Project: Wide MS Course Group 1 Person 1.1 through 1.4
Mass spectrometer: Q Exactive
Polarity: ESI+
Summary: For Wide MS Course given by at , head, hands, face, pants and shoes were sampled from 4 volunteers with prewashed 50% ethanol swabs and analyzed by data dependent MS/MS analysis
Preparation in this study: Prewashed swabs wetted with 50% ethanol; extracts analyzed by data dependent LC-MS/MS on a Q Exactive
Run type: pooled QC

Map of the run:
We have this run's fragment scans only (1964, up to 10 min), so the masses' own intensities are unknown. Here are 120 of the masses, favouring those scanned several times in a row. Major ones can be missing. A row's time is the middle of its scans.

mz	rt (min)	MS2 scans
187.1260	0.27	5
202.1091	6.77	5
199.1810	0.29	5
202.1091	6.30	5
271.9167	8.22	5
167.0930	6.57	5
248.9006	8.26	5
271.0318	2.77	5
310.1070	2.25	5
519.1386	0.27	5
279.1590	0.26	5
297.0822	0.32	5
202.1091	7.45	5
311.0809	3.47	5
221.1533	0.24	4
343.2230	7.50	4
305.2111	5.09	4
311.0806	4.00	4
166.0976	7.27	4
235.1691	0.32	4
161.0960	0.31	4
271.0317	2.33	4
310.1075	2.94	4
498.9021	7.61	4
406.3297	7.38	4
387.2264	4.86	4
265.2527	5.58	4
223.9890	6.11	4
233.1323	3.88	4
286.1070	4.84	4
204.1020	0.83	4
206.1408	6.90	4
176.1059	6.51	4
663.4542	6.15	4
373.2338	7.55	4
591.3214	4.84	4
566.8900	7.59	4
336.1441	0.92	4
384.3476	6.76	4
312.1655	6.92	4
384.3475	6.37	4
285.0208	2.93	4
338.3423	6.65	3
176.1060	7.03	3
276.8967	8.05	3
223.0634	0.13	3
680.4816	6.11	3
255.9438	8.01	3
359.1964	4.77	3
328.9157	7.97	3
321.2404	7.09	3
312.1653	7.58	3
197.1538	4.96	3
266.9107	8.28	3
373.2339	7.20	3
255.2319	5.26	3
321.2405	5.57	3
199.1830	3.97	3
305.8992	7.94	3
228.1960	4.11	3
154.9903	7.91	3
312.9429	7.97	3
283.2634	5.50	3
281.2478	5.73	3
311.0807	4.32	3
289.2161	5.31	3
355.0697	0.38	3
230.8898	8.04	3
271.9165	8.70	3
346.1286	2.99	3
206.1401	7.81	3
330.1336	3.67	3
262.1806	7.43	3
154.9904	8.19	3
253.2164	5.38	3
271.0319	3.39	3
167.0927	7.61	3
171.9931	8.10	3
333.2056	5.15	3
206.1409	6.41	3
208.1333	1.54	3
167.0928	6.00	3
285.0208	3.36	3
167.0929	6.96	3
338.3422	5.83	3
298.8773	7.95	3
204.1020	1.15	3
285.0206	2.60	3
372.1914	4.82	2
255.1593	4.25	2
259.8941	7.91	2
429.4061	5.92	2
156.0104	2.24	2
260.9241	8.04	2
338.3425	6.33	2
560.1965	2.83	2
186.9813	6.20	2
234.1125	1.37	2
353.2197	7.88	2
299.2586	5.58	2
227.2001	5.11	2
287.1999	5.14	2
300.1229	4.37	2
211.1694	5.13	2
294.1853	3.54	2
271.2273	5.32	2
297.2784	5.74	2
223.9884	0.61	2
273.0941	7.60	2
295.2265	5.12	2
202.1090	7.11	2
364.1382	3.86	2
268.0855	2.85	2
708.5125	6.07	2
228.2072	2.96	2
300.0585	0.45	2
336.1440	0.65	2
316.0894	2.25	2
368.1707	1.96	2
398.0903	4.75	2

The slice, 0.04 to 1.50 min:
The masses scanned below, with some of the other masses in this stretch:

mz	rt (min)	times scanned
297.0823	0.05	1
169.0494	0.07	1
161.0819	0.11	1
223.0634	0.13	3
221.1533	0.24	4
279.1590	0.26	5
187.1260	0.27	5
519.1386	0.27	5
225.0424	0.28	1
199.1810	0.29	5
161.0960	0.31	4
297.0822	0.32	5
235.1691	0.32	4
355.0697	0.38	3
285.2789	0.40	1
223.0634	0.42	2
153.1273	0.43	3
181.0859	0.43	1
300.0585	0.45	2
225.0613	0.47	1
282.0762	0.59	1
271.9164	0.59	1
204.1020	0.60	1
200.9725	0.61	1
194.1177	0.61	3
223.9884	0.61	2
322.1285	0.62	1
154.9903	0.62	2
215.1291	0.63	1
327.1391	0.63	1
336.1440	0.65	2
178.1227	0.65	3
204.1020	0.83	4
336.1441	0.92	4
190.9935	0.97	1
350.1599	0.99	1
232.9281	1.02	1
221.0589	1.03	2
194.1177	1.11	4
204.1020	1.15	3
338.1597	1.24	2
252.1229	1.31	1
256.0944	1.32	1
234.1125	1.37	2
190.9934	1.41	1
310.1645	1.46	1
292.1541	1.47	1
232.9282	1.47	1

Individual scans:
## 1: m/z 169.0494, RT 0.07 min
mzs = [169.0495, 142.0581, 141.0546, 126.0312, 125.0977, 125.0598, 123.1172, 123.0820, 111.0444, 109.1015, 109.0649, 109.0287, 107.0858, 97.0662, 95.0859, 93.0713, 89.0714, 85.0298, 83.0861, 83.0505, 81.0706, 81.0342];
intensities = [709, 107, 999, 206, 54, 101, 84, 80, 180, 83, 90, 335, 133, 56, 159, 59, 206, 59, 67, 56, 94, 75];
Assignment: C8H9O4+; most likely C8H8O4 as [M+H]+. No structure assigned. Estimated probability 0.97.
Ranked candidates for C8H8O4 [M+H]+:
  2,6-Dimethoxyquinone, COC1=CC(=O)C=C(OC)C1=O (0.16)
  2,5-Dimethoxy-1,4-benzoquinone, COC1=CC(=O)C(OC)=CC1=O (0.13)
  3,5-dimethoxycyclohexa-3,5-diene-1,2-dione, COC1=CC(=O)C(=O)C(OC)=C1 (0.04)
  4,5-dimethoxycyclohexa-3,5-diene-1,2-dione, COC1=CC(=O)C(=O)C=C1OC (0.03)
  other (0.64)
Assigned peaks:
  m/z 81.0342 C5H5O+ (C3H4O3 lost)
  m/z 81.0706 C6H9+ (C2O4 lost)
  m/z 109.0287 C6H5O2+ (C2H4O2 lost)
  m/z 111.0444 C6H7O2+ (C2H2O2 lost)
  m/z 125.0598 C7H9O2+ (CO2 lost)
  m/z 126.0312 C6H6O3+•
  m/z 141.0546 C7H9O3+ (CO lost)
  m/z 169.0495 C8H9O4+ (precursor)

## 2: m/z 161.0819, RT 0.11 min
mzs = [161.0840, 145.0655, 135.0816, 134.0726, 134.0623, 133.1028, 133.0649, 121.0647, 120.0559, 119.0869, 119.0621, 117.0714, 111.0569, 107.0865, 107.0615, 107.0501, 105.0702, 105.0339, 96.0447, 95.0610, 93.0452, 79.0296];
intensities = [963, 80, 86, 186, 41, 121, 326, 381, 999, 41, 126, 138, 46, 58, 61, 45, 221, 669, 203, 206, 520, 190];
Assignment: Composition C8H9N4+; not identified further. Estimated probability 0.97.
Assigned peaks:
  m/z 79.0296 C4H3N2+ (C4H6N2 lost)
  m/z 93.0452 C5H5N2+ (C3H4N2 lost)
  m/z 95.0610 C5H7N2+ (C3H2N2 lost)
  m/z 107.0615 C6H7N2+ (C2H2N2 lost)
  m/z 120.0559 C6H6N3+ (C2H3N lost)
  m/z 121.0647 C6H7N3+•
  m/z 134.0726 C7H8N3+ (HCN lost)
  m/z 161.0840 C8H9N4+ (precursor)

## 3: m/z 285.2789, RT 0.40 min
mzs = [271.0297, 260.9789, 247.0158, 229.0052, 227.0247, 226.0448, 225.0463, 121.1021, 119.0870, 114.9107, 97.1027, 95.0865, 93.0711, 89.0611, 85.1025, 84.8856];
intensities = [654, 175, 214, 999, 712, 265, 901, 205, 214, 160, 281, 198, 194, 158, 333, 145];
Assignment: Ion formula probably C18H37O2+. Some main peaks are unassigned, so the spectrum may be mixed.

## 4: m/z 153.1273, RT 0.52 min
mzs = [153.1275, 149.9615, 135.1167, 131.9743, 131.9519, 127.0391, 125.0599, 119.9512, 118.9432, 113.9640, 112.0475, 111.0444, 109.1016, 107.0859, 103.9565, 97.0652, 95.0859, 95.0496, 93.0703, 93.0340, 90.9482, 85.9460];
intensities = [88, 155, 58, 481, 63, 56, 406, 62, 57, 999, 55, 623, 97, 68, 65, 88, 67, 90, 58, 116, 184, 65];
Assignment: C10H17O+; most likely C10H16O as [M+H]+. No structure assigned. Some main peaks are unassigned, so the spectrum may be mixed.

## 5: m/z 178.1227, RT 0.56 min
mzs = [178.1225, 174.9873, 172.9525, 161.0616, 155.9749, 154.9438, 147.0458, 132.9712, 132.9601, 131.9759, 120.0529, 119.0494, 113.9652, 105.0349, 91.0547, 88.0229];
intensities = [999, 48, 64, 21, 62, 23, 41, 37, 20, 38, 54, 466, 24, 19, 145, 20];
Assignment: Composition C11H16NO+; not identified further. Estimated probability 1.00.
Assigned peaks:
  m/z 91.0547 C7H7+ (C4H9NO lost)
  m/z 119.0494 C8H7O+ (C3H9N lost)
  m/z 178.1225 C11H16NO+ (precursor)

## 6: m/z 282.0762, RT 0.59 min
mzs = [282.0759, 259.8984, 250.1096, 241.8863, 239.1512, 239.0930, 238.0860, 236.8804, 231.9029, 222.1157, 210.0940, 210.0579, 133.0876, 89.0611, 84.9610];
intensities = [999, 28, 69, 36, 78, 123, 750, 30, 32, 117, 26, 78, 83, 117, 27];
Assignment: Mass differences fit CO2 to 238.0860. Tentative formulas, best first: C16H12NO4+ 0.12.

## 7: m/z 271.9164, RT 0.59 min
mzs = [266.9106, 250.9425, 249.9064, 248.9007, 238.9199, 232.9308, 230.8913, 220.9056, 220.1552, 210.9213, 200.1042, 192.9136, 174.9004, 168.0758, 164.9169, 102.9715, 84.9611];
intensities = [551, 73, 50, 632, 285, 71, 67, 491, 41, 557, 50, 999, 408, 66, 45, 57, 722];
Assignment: Likely inorganic or metal-containing ion. Estimated probability 0.80.

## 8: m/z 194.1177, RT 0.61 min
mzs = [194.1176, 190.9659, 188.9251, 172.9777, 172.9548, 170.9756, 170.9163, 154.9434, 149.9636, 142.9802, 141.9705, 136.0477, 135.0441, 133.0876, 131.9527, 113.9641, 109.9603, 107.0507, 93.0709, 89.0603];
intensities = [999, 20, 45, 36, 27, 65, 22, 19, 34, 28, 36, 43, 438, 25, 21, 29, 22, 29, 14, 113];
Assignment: Composition C11H16NO2+; not identified further. Estimated probability 0.90.
Assigned peaks:
  m/z 135.0441 C8H7O2+ (C3H9N lost)
  m/z 194.1176 C11H16NO2+ (precursor)

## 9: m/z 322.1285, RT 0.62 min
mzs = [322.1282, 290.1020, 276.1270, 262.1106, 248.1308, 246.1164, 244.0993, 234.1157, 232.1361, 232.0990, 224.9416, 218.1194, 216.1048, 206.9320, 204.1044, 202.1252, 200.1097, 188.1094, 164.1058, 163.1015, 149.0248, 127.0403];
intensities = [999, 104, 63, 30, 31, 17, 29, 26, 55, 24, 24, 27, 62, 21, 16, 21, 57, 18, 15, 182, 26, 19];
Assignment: Ion formula probably C16H20NO6+. This ion alone may not settle the call.

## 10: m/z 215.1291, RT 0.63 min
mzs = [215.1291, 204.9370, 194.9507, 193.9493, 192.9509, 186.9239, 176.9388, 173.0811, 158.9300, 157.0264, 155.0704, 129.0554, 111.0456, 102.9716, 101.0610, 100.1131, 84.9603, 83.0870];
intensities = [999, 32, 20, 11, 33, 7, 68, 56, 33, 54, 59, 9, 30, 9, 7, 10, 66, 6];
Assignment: Fragments with one fitting formula: 155.0704 C8H11O3+, 129.0554 C6H9O3+.

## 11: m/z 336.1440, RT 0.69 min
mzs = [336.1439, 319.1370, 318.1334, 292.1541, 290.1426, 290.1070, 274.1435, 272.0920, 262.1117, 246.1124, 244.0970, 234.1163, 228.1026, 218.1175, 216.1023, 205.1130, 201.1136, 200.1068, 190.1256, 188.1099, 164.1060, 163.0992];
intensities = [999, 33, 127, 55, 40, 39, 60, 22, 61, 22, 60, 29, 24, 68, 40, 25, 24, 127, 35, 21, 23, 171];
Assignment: C17H22NO6+; most likely C17H21NO6 as [M+H]+. No structure assigned. Estimated probability 0.94.
Assigned peaks:
  m/z 163.0992 C10H13NO+•
  m/z 200.1068 C13H14NO+
  m/z 201.1136 C10H17O4+
  m/z 216.1023 C13H14NO2+
  m/z 218.1175 C13H16NO2+
  m/z 228.1026 C14H14NO2+
  m/z 244.0970 C14H14NO3+ (C3H8O3 lost)
  m/z 246.1124 C14H16NO3+ (C3H6O3 lost)
  m/z 272.0920 C15H14NO4+
  m/z 274.1435 C16H20NO3+ (CH2O3 lost)
  m/z 292.1541 C16H22NO4+ (CO2 lost)
  m/z 318.1334 C17H20NO5+ (H2O lost)
  m/z 336.1439 C17H22NO6+ (precursor)

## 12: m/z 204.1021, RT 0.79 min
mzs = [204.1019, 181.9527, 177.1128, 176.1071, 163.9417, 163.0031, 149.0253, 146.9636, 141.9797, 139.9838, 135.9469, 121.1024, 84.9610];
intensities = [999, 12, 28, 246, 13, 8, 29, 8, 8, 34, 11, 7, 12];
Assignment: Ion formula probably C12H14NO2+. Estimated probability 0.67.
Assigned peaks:
  m/z 176.1071 C11H14NO+ (CO lost)
  m/z 204.1019 C12H14NO2+ (precursor)

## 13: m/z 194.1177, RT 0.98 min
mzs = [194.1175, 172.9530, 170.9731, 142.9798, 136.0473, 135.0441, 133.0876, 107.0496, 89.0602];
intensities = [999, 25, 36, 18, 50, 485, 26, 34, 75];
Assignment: Composition C11H16NO2+; not identified further. Estimated probability 0.99.
Assigned peaks:
  m/z 107.0496 C7H7O+ (C4H9NO lost)
  m/z 135.0441 C8H7O2+ (C3H9N lost)
  m/z 194.1175 C11H16NO2+ (precursor)

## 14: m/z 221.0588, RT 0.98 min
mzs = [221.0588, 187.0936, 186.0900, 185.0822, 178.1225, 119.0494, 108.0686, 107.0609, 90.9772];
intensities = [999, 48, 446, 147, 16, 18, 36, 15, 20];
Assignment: C10H10ClN4+; most likely C10H9ClN4 as [M+H]+. No structure assigned. Estimated probability 0.92.
Ranked candidates for C10H9ClN4 [M+H]+:
  4-N-(5-chloropyrimidin-2-yl)benzene-1,4-diamine, Nc1ccc(Nc2ncc(Cl)cn2)cc1 (0.27)
  Nc1ccc(Nc2nccc(Cl)n2)cc1 (in silico) (0.12)
  4-N-(6-chloropyridazin-3-yl)benzene-1,4-diamine, Nc1ccc(Nc2ccc(Cl)nn2)cc1 (0.03)
  other (0.58)
Assigned peaks:
  m/z 185.0822 C10H9N4+ (HCl lost)
  m/z 186.0900 C10H10N4+•
  m/z 221.0588 C10H10ClN4+ (precursor)

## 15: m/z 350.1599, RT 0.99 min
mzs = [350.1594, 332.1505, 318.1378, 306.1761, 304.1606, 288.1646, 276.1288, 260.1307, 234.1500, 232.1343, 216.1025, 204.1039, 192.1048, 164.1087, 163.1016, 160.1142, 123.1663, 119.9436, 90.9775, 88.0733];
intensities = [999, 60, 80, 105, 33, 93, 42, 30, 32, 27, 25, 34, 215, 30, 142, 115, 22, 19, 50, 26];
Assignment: Ion formula probably C18H24NO6+.

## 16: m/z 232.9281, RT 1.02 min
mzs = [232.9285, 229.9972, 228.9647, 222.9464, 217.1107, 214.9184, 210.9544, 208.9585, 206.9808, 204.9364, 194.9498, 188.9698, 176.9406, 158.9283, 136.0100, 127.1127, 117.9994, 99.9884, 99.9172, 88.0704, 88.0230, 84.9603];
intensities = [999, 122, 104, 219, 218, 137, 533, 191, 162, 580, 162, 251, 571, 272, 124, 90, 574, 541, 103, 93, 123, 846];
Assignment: Likely inorganic or metal-containing ion. Estimated probability 0.80.

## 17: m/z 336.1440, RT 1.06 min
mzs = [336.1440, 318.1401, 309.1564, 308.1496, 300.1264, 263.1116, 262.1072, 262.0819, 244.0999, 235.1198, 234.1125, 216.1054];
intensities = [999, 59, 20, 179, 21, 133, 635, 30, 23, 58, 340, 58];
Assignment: C17H22NO6+; most likely C17H21NO6 as [M+H]+. No structure assigned. Estimated probability 0.82.
Assigned peaks:
  m/z 234.1125 C13H16NO3+
  m/z 262.1072 C14H16NO4+ (C3H6O2 lost)
  m/z 308.1496 C16H22NO5+ (CO lost)
  m/z 336.1440 C17H22NO6+ (precursor)

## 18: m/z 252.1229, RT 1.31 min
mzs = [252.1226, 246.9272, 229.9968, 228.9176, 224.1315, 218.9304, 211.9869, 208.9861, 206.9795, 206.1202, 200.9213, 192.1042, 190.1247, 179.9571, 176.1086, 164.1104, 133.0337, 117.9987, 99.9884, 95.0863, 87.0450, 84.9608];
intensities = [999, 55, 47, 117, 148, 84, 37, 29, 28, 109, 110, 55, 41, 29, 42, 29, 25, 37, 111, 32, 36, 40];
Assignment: Ion formula probably C13H18NO4+. This ion alone may not settle the call.

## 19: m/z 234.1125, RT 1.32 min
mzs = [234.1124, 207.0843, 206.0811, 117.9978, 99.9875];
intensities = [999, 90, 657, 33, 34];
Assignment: C13H16NO3+; most likely C13H15NO3 as [M+H]+. No structure assigned. Estimated probability 0.75.
Assigned peaks:
  m/z 206.0811 C11H12NO3+ (C2H4 lost)
  m/z 234.1124 C13H16NO3+ (precursor)

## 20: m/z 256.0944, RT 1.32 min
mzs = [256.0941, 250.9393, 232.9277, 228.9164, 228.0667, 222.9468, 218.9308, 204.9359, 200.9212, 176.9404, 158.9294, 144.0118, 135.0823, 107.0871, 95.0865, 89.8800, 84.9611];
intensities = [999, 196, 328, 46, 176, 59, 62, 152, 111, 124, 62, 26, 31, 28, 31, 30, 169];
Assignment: Appears at about the same time as scan 19, and the two masses fit one molecule, C13H15NO3, as [M+H]+ there and [M+Na]+ here. Without that clue: Likely inorganic or metal-containing ion. Estimated probability 0.80.

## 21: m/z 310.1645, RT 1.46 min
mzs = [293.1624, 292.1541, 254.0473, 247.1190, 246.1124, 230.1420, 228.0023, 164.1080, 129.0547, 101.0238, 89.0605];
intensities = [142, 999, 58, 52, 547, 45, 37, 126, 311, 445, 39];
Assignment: Composition C16H24NO5+; not identified further. Estimated probability 0.99.
Assigned peaks:
  m/z 101.0238 C4H5O3+
  m/z 129.0547 C6H9O3+
  m/z 164.1080 C10H14NO+
  m/z 246.1124 C14H16NO3+
  m/z 292.1541 C16H22NO4+ (H2O lost)
  m/z 293.1624 C16H23NO4+•

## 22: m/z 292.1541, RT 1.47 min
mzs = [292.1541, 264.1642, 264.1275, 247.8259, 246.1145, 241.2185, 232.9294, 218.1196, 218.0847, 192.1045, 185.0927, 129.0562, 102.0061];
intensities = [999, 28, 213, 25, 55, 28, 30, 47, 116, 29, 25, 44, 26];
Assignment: Composition C16H22NO4+; not identified further. This ion alone may not settle the call.

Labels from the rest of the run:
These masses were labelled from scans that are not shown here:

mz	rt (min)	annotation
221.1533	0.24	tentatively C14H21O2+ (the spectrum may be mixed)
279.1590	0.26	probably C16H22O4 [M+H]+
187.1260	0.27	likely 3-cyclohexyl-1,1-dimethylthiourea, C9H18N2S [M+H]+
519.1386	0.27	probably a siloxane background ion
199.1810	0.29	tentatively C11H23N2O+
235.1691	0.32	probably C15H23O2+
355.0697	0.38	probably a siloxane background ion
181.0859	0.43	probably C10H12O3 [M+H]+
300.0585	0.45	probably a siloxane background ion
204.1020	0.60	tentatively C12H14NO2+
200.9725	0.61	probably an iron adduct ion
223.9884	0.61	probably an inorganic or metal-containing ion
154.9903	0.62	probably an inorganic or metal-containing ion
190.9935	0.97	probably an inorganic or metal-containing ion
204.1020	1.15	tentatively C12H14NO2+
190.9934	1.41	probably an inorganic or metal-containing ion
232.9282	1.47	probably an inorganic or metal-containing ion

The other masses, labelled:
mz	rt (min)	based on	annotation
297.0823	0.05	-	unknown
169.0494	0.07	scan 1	probably C8H8O4 [M+H]+
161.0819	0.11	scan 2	C8H9N4+
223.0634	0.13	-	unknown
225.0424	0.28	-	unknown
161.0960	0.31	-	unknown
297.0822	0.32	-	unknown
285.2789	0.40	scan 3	tentatively C18H37O2+ (the spectrum may be mixed)
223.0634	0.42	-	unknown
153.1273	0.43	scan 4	probably C10H16O [M+H]+ (the spectrum may be mixed)
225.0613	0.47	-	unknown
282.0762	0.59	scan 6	unknown
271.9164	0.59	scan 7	probably an inorganic or metal-containing ion
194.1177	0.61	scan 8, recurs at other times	C11H16NO2+ (perhaps background, or a peak's tail)
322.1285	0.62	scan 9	tentatively C16H20NO6+
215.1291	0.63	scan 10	unknown
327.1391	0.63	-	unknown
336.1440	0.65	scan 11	probably C17H21NO6 [M+H]+
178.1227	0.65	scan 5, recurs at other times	C11H16NO+ (perhaps background, or a peak's tail)
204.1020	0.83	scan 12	tentatively C12H14NO2+
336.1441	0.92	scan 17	probably C17H21NO6 [M+H]+
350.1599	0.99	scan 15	tentatively C18H24NO6+
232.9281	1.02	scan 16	probably an inorganic or metal-containing ion
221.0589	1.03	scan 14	probably C10H9ClN4 [M+H]+
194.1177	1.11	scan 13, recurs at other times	C11H16NO2+ (perhaps background, or a peak's tail)
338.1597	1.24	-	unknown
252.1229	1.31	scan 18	tentatively C13H18NO4+
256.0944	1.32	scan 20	probably an inorganic or metal-containing ion
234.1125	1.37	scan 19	probably C13H15NO3 [M+H]+
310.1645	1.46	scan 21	C16H24NO5+
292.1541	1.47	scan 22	probably C16H22NO4+